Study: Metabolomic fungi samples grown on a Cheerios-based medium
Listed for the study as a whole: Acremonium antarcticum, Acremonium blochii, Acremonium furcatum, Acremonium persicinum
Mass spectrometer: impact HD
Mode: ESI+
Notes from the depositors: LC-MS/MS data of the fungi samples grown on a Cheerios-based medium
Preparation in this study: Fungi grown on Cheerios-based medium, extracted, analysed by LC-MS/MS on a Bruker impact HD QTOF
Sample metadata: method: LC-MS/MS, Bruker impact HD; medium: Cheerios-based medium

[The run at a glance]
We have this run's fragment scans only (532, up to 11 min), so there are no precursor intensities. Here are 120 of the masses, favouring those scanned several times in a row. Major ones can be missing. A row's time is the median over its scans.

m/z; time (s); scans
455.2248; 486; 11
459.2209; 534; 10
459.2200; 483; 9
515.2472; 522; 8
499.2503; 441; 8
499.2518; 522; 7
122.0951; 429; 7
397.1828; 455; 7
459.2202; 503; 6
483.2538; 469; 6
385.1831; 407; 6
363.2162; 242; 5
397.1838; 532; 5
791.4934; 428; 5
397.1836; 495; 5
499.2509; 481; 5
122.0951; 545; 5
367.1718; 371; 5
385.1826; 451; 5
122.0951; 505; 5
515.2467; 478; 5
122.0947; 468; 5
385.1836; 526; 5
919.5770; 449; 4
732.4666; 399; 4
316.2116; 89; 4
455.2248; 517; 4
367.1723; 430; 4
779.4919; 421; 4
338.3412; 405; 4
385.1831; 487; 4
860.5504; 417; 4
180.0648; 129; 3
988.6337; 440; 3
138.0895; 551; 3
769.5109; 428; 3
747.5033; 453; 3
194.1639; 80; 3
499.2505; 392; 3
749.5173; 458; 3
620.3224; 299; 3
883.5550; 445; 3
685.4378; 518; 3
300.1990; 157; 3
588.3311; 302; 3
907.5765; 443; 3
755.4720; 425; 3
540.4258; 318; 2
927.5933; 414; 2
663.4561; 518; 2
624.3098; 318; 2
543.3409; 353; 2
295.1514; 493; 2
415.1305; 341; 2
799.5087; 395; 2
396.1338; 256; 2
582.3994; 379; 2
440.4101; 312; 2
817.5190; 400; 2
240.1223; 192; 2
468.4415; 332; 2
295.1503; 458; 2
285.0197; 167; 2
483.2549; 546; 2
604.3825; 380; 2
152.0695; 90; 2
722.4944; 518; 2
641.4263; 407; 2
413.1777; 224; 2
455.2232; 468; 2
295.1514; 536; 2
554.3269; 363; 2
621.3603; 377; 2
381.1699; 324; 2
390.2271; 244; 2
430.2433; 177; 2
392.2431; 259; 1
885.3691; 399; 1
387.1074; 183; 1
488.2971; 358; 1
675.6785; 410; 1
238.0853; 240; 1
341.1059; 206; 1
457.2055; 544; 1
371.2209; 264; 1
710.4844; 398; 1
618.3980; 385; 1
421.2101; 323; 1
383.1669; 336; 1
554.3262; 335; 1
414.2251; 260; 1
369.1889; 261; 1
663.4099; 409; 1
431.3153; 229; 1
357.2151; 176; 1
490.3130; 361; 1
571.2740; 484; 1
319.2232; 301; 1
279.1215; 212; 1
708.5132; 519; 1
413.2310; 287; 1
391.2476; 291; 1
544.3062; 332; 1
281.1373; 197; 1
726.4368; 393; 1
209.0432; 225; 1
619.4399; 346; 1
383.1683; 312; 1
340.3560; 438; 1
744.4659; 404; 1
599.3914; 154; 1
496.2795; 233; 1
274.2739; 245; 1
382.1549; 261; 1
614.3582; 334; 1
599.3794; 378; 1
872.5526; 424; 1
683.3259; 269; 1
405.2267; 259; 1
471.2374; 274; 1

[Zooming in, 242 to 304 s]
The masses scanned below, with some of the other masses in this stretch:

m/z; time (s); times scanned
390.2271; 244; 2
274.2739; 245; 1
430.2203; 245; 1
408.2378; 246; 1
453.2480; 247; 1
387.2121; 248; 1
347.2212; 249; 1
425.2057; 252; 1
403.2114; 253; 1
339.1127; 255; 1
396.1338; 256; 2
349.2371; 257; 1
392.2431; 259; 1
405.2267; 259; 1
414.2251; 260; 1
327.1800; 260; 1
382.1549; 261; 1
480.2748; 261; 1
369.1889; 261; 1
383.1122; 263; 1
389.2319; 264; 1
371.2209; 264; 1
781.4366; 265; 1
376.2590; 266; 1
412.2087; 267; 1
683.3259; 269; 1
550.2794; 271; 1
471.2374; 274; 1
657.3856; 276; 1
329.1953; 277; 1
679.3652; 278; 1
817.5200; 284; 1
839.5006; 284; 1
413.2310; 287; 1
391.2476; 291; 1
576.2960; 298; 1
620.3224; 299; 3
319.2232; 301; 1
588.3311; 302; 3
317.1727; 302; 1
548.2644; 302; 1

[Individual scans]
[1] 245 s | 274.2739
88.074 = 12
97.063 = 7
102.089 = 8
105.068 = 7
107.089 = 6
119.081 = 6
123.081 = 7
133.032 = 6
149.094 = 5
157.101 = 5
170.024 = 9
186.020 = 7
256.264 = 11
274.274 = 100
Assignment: No confident formula. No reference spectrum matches.

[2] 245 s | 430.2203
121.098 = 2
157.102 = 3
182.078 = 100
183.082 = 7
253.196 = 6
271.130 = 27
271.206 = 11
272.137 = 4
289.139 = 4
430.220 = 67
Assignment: Tentative: Berkedrimane B (C22H33NO6, [M+Na]+), CC(=O)NC(C(=O)OC1CCC(C)(C)C2CC=C3C(=O)OCC3(O)C12C)C(C)C, or a close isomer. Class: Naphthofurans.
Assigned peaks:
- 182.078 C7H13NNaO3+
- 271.130 C17H19O3+
- 289.139 C15H22NaO4+ loss of C7H11NO2
- 430.220 C22H33NNaO6+ (precursor)

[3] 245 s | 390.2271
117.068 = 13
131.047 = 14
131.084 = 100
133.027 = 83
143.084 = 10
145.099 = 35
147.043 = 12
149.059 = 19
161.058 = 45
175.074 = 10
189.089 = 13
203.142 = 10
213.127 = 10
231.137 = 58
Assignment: Composition C22H32NO5+; not identified further. Confidence 1.00. Likely class: Naphthofurans.
Assigned peaks:
- 117.068 C9H9+
- 131.047 C9H7O+
- 131.084 C10H11+
- 133.027 C8H5O2+
- 143.084 C11H11+
- 145.099 C11H13+
- 147.043 C9H7O2+
- 149.059 C9H9O2+
- 161.058 C10H9O2+
- 175.074 C11H11O2+
- 189.089 C12H13O2+
- 203.142 C14H19O+ loss of C8H13NO4

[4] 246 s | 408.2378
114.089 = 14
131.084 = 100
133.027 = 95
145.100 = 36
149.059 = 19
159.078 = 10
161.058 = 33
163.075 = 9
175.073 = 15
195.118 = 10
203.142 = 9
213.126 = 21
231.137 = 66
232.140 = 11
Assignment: Comes out with scan 2, and the two masses fit one molecule, C22H33NO6, as [M+Na]+ there and [M+H]+ here. That would make the ion C22H34NO6+.
Assigned peaks:
- 131.084 C10H11+
- 133.027 C8H5O2+
- 145.100 C11H13+
- 149.059 C9H9O2+
- 159.078 C11H11O+
- 161.058 C10H9O2+
- 163.075 C10H11O2+
- 175.073 C11H11O2+
- 203.142 C14H19O+
- 213.126 C15H17O+ loss of C7H17NO5
- 231.137 C15H19O2+ loss of C7H15NO4

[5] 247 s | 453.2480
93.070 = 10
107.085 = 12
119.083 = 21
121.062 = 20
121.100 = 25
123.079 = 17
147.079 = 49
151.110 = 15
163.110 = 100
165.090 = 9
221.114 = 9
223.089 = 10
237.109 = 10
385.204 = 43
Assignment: Ion formula probably C24H37O8+. Confidence 0.54.
Assigned peaks:
- 93.070 C7H9+
- 107.085 C8H11+
- 121.100 C9H13+
- 123.079 C8H11O+
- 147.079 C10H11O+
- 151.110 C10H15O+
- 163.110 C11H15O+
- 165.090 C10H13O2+

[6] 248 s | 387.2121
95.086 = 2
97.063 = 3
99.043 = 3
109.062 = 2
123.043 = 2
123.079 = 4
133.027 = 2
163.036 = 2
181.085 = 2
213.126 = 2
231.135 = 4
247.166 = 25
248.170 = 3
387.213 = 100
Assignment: C21H32NaO5+; most likely C21H32O5 as [M+Na]+. No structure assigned. A better scan would help confirm this. Confidence 0.78.
Assigned peaks:
- 99.043 C5H7O2+
- 109.062 C5H10NaO+
- 123.079 C8H11O+
- 133.027 C8H5O2+
- 163.036 C7H8NaO3+
- 213.126 C15H17O+
- 231.135 C15H19O2+ loss of C6H13NaO3
- 247.166 C14H24NaO2+ loss of C7H8O3
- 387.213 C21H32NaO5+ (precursor)
Candidates for C21H32O5 [M+Na]+, with the chance of each:
- Talarolutin B, CC1CC(=O)C2=C(O1)OC1(C)CCC3C(C)(C)C(O)CC(O)C3(C)C1C2, p=16%
- Tricycloalternarene 6a, CC(CCC(O)C(C)(C)O)C1=CCC2(C)OC3=C(CC12)C(=O)CCC3O, p=8%
- Tricycloalternarene E, CC(CO)CCCC(C)C1=CCC2(C)OC3=C(CC12O)C(=O)C(O)CC3, p=8%
- Tricycloalternarene 6b, CC(CCC(O)C(C)(C)O)C1=CCC2(C)OC3=C(CC12)C(=O)C(O)CC3, p=6%
- other, p=62%

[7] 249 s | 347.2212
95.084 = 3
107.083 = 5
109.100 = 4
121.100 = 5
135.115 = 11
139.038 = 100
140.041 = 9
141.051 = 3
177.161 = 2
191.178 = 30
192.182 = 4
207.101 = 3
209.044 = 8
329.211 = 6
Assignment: C21H31O4+; most likely C21H30O4 as [M+H]+. No structure assigned. Confidence 0.95.
Assigned peaks:
- 121.100 C9H13+
- 135.115 C10H15+
- 139.038 C7H7O3+
- 191.178 C14H23+ loss of C7H8O4
Candidates for C21H30O4 [M+H]+, with the chance of each:
- Cc1cc(=O)c2c(o1)OC1(C)C(CCC3C(C)(C)C(O)CCC31C)C2, p=22%
- Cc1cc(=O)c2c(o1)OC1(C)CCC3C(C)(C)C(O)CCC3(C)C1C2 (in silico), p=8%
- other, p=70%

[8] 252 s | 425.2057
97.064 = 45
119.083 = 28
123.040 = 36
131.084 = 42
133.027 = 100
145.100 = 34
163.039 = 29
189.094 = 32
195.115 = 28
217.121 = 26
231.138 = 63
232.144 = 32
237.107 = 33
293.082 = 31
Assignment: Small ions: 145.100 C11H13+, 131.084 C10H11+. No confident formula. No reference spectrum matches.

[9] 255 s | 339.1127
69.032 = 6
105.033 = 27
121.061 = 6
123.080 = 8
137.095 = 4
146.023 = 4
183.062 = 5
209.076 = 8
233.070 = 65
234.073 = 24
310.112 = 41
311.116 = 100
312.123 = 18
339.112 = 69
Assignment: Losses from the precursor: CO to 311.116. Small ions: 123.080 C8H11O+. No confident formula. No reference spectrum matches.

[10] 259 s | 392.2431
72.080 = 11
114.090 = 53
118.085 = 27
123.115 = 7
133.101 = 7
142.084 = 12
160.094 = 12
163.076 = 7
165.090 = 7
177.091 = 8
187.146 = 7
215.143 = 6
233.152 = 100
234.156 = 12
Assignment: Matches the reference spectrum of Berkedrimane A. Formula C22H33NO5, ion [M+H]+, structure CC(=O)NC(C(=O)OC1CCC(C)(C)C2CC=C3C(=O)OCC3C12C)C(C)C. Could also be Purpuride (CC(=O)NC(C(=O)OC1CCC(C)(C)C2CCC3=C(COC3=O)C12C)C(C)C). Belongs to Organoheterocyclic compounds / Naphthofurans.
Assigned peaks:
- 72.080 C4H10N+
- 114.090 C6H12NO+
- 118.085 C5H12NO2+
- 142.084 C7H12NO2+
- 165.090 C10H13O2+
- 187.146 C14H19+
- 233.152 C15H21O2+ loss of C7H13NO3

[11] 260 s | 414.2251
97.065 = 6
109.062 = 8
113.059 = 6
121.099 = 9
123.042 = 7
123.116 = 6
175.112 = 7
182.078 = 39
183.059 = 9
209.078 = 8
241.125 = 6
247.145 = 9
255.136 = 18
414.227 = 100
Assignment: Appears at about the same time as scan 10, and together they fit one molecule, C22H33NO5, as [M+H]+ there and [M+Na]+ here. Without that clue: Small ions: 123.116 C9H15+, 113.059 C6H9O2+. No confident formula. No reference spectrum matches.

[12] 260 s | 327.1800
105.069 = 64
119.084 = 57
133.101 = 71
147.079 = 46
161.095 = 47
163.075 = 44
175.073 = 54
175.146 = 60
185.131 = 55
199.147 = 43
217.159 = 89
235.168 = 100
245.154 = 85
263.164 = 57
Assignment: C17H27O6+; most likely C17H26O6 as [M+H]+. No structure assigned. Confidence 0.83.
Assigned peaks:
- 105.069 C8H9+
- 119.084 C9H11+
- 133.101 C10H13+ loss of C7H14O6
- 147.079 C10H11O+ loss of C7H16O5
- 161.095 C11H13O+ loss of C6H14O5
- 163.075 C10H11O2+ loss of C7H16O4
- 175.073 C11H11O2+
- 185.131 C14H17+
- 199.147 C15H19+
- 235.168 C15H23O2+ loss of C2H4O4
Candidates for C17H26O6 [M+H]+, with the chance of each:
- 2-(1-carboxyundec-10-enyl)-5-oxooxolane-2-carboxylic acid, C=CCCCCCCCCC(C(=O)O)C1(C(=O)O)CCC(=O)O1, p=29%
- CCCCCCC1C=CC(C(C)C(=O)O)C(C(=O)O)C1C(=O)O, p=4%
- CCCCCCC1C=CC(CCC(=O)O)C(C(=O)O)C1C(=O)O, p=3%
- other, p=64%

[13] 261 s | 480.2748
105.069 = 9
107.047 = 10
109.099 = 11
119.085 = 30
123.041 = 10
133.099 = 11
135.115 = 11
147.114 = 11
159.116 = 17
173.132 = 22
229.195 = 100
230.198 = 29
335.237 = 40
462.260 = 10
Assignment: Small ions: 159.116 C12H15+, 135.115 C10H15+, 133.099 C10H13+, 119.085 C9H11+, 105.069 C8H9+. No confident formula. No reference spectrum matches.

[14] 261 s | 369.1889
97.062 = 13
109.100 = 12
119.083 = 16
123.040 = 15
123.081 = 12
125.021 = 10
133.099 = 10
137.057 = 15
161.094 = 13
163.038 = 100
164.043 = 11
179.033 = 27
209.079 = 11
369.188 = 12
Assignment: Tentatively 3-Hydroxytetradecane-1,3,4-tricarboxylate, CCCCCCCCCCC(C(=O)O)C(O)(CCC(=O)O)C(=O)O or a related isomer (C17H30O7, [M+Na]+). A better scan would help confirm this. Confidence 0.54.
Assigned peaks:
- 97.062 C4H10NaO+
- 109.100 C8H13+
- 125.021 C4H6NaO3+
- 133.099 C10H13+
- 137.057 C6H10NaO2+
- 161.094 C11H13O+
- 163.038 C9H7O3+
- 179.033 C9H7O4+
Candidates for C17H30O7 [M+Na]+, with the chance of each:
- 3-Hydroxytetradecane-1,3,4-tricarboxylate, CCCCCCCCCCC(C(=O)O)C(O)(CCC(=O)O)C(=O)O, p=27%
- 2-hydroxytetradecane-1,2,3-tricarboxylic acid, CCCCCCCCCCCC(C(=O)O)C(O)(CC(=O)O)C(=O)O, p=9%
- other, p=64%

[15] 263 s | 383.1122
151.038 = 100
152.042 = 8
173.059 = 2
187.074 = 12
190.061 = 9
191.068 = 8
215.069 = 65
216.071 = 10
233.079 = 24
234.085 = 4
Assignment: [M+H]+ of C21H18O7; best candidate, uncertain: mitorubrin, CC=CC1=CC2=CC(=O)C(C)(OC(=O)c3c(C)cc(O)cc3O)C(=O)C2=CO1. Confidence 0.55.
Assigned peaks:
- 151.038 C8H7O3+
- 187.074 C12H11O2+ loss of C9H8O5
- 191.068 C11H11O3+ loss of C10H8O4
- 215.069 C13H11O3+ loss of C8H8O4
- 233.079 C13H13O4+ loss of C8H6O3
Candidates, with the chance of each:
- mitorubrin, CC=CC1=CC2=CC(=O)C(C)(OC(=O)c3c(C)cc(O)cc3O)C(=O)C2=CO1 as [M+H]+, p=55%
- Purpurquinone C, CC=CC1=CC2=CC(=O)C(C)(OC(=O)c3c(C)cc(O)cc3O)C(=O)C2(O)CO1 as [M+H-H2O]+, p=3%
- Talaraculone F, Cc1cc(O)cc(O)c1C(=O)OC1C2=COC(C=CCO)=CC2=CC(=O)C1(C)O as [M+H-H2O]+, p=3%
- other, p=39%

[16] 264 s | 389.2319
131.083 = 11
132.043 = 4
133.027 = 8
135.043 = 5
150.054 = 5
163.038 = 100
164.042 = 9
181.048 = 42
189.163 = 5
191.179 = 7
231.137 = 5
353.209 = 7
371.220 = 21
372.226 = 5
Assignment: Tentatively Mer-NF5003E, CC1CCC2C(C)(C)C(O)CCC2(C)C12Cc1c(O)cc(CO)c(C=O)c1O2 or a related isomer (C23H32O5, [M+H]+). Confidence 0.60.
Assigned peaks:
- 131.083 C10H11+
- 133.027 C8H5O2+
- 135.043 C8H7O2+
- 163.038 C9H7O3+
- 181.048 C9H9O4+
- 189.163 C14H21+
- 191.179 C14H23+ loss of C9H10O5
- 353.209 C23H29O3+ loss of 2 H2O
- 371.220 C23H31O4+ loss of H2O
Candidates for C23H32O5 [M+H]+, with the chance of each:
- Mer-NF5003E, CC1CCC2C(C)(C)C(O)CCC2(C)C12Cc1c(O)cc(CO)c(C=O)c1O2, p=35%
- Myrothecisin D, CC1CCC2C(=CCC(O)C2(C)C)C1(C)Cc1c(O)cc(CO)c(C=O)c1O, p=19%
- CC1CCC2C(C)(C)C(O)CCC2(C)C12Cc1c(cc(CO)c(C=O)c1O)O2, p=13%
- other, p=33%

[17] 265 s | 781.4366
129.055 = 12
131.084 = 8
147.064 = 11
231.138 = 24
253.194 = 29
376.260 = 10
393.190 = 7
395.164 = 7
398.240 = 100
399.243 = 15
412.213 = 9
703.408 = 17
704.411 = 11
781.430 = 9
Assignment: Ion formula probably C41H65O14+. A better scan would help confirm this. Confidence 0.85.
Assigned peaks:
- 129.055 C6H9O3+
- 131.084 C10H11+
- 147.064 C6H11O4+
- 253.194 C19H25+
- 398.240 C25H34O4+•
- 704.411 C39H60O11+•
- 781.430 C41H65O14+ (precursor)

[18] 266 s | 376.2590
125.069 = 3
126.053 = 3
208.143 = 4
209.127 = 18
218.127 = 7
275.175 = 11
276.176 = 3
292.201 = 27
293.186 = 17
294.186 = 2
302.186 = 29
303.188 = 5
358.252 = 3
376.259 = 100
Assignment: Formula candidates: C21H34N3O3+, score 0.83; C19H39NO4P+, score 0.15. Top candidate: [M+H]+ of C21H33N3O3. Assuming C21H34N3O3+: peaks explained: 218.127 C12H16N3O+, 209.127 C11H17N2O2+, 208.143 C11H18N3O+, 126.053 C6H8NO2+. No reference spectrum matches.

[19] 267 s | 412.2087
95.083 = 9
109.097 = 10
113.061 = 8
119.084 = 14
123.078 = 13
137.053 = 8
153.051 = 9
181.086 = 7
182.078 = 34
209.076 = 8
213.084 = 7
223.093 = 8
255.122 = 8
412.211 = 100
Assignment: Small ions: 119.084 C9H11+. No confident formula. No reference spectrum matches.

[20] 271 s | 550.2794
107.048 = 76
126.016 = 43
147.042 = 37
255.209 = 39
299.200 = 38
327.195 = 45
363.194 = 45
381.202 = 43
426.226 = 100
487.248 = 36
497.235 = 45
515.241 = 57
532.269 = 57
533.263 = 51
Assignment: Losses from the precursor: H2O + NH3 to 515.241. Small ions: 107.048 C7H7O+. No confident formula. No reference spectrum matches.

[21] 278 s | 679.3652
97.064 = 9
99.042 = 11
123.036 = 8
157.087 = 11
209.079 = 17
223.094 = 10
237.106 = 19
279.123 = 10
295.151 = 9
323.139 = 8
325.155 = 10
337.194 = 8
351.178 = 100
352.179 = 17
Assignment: Likely CCCCCCCCCCC(C(=O)O)C1(C(=O)O)CCC(=O)O1 or a close isomer (C17H28O6, [2M+Na]+). Another ion of the same compound would help confirm this. Confidence 0.87.
Assigned peaks:
- 97.064 C6H9O+
- 223.094 C12H15O4+
- 295.151 C16H23O5+
- 325.155 C24H21O+
- 337.194 C17H30NaO5+
- 351.178 C19H27O6+

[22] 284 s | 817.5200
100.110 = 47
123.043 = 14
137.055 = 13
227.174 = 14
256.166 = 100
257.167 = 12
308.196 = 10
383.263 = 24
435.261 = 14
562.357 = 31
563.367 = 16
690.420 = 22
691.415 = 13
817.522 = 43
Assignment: No confident formula. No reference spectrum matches.

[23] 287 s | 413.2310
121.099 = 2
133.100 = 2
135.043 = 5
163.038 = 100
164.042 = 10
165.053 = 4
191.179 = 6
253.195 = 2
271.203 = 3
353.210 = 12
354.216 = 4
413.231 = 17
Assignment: Tentatively Stachybotrysin B, CC(=O)OC1CCC2(C)C(CCC(C)C23Cc2c(O)cc(CO)c(C=O)c2O3)C1(C)C or a related isomer (C25H34O6, [M+H-H2O]+). Confidence 0.61.
Assigned peaks:
- 135.043 C8H7O2+
- 163.038 C9H7O3+
- 165.053 C9H9O3+
- 353.210 C23H29O3+ loss of C2H4O2
- 413.231 C25H33O5+ (precursor)
Candidates for C25H34O6 [M+H-H2O]+, with the chance of each:
- Stachybotrysin B, CC(=O)OC1CCC2(C)C(CCC(C)C23Cc2c(O)cc(CO)c(C=O)c2O3)C1(C)C, p=6%
- Myrothecisin C, CC(=O)OC1CC=C2C(CCC(C)C2(C)Cc2c(O)cc(CO)c(C=O)c2O)C1(C)C, p=5%
- other, p=89%

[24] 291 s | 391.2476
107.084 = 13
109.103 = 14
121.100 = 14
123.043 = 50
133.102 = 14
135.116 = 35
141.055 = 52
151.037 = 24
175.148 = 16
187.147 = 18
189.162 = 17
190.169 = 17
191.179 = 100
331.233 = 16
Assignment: C23H35O5+; most likely C23H34O5 as [M+H]+. No structure assigned.

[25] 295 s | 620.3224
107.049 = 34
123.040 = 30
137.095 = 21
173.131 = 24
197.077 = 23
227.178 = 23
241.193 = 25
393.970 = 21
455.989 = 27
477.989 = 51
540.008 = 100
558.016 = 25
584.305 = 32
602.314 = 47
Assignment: Small ions: 173.131 C13H17+, 137.095 C9H13O+. No confident formula. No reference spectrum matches.

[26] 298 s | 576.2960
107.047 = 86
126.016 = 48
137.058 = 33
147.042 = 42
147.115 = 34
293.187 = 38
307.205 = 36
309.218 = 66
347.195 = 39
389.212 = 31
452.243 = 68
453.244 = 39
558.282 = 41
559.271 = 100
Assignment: Losses from the precursor: H2O to 558.282. Small ions: 147.115 C11H15+. No confident formula. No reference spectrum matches.

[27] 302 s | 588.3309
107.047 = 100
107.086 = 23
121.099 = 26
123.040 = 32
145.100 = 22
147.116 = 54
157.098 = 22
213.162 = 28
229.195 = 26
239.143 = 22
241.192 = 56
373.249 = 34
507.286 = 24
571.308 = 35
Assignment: Small ions: 147.116 C11H15+, 145.100 C11H13+. No confident formula. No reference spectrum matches.

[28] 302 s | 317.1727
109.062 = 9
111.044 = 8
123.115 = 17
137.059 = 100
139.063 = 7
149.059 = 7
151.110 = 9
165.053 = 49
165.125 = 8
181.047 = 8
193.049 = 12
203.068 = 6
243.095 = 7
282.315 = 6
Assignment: Tentatively CCC(C)C=C(C)C=CC(=O)Cc1cc(O)c(C)c(O)c1C=O or a related isomer (C19H24O4, [M+H]+). Confidence 0.50. Likely class: Prenol lipids.
Assigned peaks:
- 111.044 C6H7O2+
- 123.115 C9H15+ loss of C10H10O4
- 137.059 C8H9O2+ loss of C11H16O2
- 149.059 C9H9O2+ loss of C10H16O2
- 151.110 C10H15O+ loss of C9H10O3
- 165.053 C9H9O3+ loss of C10H16O
- 193.049 C10H9O4+ loss of C9H16
- 203.068 C12H11O3+ loss of C7H14O
Candidates for C19H24O4 [M+H]+, with the chance of each:
- CCC(C)C=C(C)C=CC(=O)Cc1cc(O)c(C)c(O)c1C=O, p=47%
- other, p=53%

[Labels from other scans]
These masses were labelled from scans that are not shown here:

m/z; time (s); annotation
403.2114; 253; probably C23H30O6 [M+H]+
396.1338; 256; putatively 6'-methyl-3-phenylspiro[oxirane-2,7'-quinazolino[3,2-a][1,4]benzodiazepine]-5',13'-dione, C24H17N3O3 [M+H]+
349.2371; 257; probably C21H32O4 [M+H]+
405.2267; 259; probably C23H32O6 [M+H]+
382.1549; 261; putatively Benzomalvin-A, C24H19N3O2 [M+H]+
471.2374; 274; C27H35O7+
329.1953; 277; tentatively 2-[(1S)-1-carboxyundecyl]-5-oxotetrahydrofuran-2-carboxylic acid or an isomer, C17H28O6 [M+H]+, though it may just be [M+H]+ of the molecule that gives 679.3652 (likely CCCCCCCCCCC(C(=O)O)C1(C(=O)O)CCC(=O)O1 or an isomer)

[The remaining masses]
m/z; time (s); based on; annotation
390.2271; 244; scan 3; C22H32NO5+
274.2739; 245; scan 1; not assigned
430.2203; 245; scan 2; tentatively Berkedrimane B or an isomer, C22H33NO6 [M+Na]+
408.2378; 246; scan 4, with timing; probably [M+H]+ of the molecule that gives 430.2203 (tentatively Berkedrimane B or an isomer)
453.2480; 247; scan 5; tentatively C24H37O8+
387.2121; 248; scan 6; probably C21H32O5 [M+Na]+
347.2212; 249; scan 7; probably C21H30O4 [M+H]+
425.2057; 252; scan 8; not assigned
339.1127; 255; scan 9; not assigned
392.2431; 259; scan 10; putatively Berkedrimane A or an isomer, C22H33NO5 [M+H]+
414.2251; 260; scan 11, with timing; probably [M+Na]+ of the molecule that gives 392.2431 (putatively Berkedrimane A or an isomer)
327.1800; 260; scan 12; probably C17H26O6 [M+H]+
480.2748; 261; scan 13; not assigned
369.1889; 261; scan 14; tentatively 3-Hydroxytetradecane-1,3,4-tricarboxylate or an isomer, C17H30O7 [M+Na]+
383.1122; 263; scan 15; tentatively mitorubrin, C21H18O7 [M+H]+
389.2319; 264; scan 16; tentatively Mer-NF5003E or an isomer, C23H32O5 [M+H]+
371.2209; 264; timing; probably [M+H-H2O]+ of the molecule that gives 389.2319 (tentatively Mer-NF5003E or an isomer)
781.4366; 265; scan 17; tentatively C41H65O14+
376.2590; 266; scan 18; not assigned
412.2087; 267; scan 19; not assigned
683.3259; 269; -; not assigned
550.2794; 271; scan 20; not assigned
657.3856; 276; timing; probably [2M+H]+ of the molecule that gives 679.3652 (likely CCCCCCCCCCC(C(=O)O)C1(C(=O)O)CCC(=O)O1 or an isomer)
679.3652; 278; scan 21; likely CCCCCCCCCCC(C(=O)O)C1(C(=O)O)CCC(=O)O1 or an isomer, C17H28O6 [2M+Na]+
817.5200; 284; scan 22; not assigned
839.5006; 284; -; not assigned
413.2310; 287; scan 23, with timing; tentatively Stachybotrysin B or an isomer, C25H34O6 [M+H-H2O]+, though it may just be [M+Na]+ of the molecule that gives 391.2476 (C23H34O5)
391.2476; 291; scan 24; probably C23H34O5 [M+H]+
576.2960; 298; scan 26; not assigned
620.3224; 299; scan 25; not assigned
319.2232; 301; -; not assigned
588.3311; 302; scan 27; not assigned
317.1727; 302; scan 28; tentatively CCC(C)C=C(C)C=CC(=O)Cc1cc(O)c(C)c(O)c1C=O or an isomer, C19H24O4 [M+H]+
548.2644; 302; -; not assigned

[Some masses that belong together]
- At 245 s, 2 masses probably come from one molecule, tentatively Berkedrimane B or an isomer (C22H33NO6): 430.2203 [M+Na]+ and 408.2378 [M+H]+.
- At 259 s, 2 masses probably come from one molecule, putatively Berkedrimane A or an isomer (C22H33NO5): 392.2431 [M+H]+ and 414.2251 [M+Na]+.
- At 264 s, 2 masses probably come from one molecule, tentatively Mer-NF5003E or an isomer (C23H32O5): 389.2319 [M+H]+ and 371.2209 [M+H-H2O]+.
- At 278 s, 2 masses probably come from one molecule, likely CCCCCCCCCCC(C(=O)O)C1(C(=O)O)CCC(=O)O1 or an isomer (C17H28O6): 679.3652 [2M+Na]+ and 657.3856 [2M+H]+.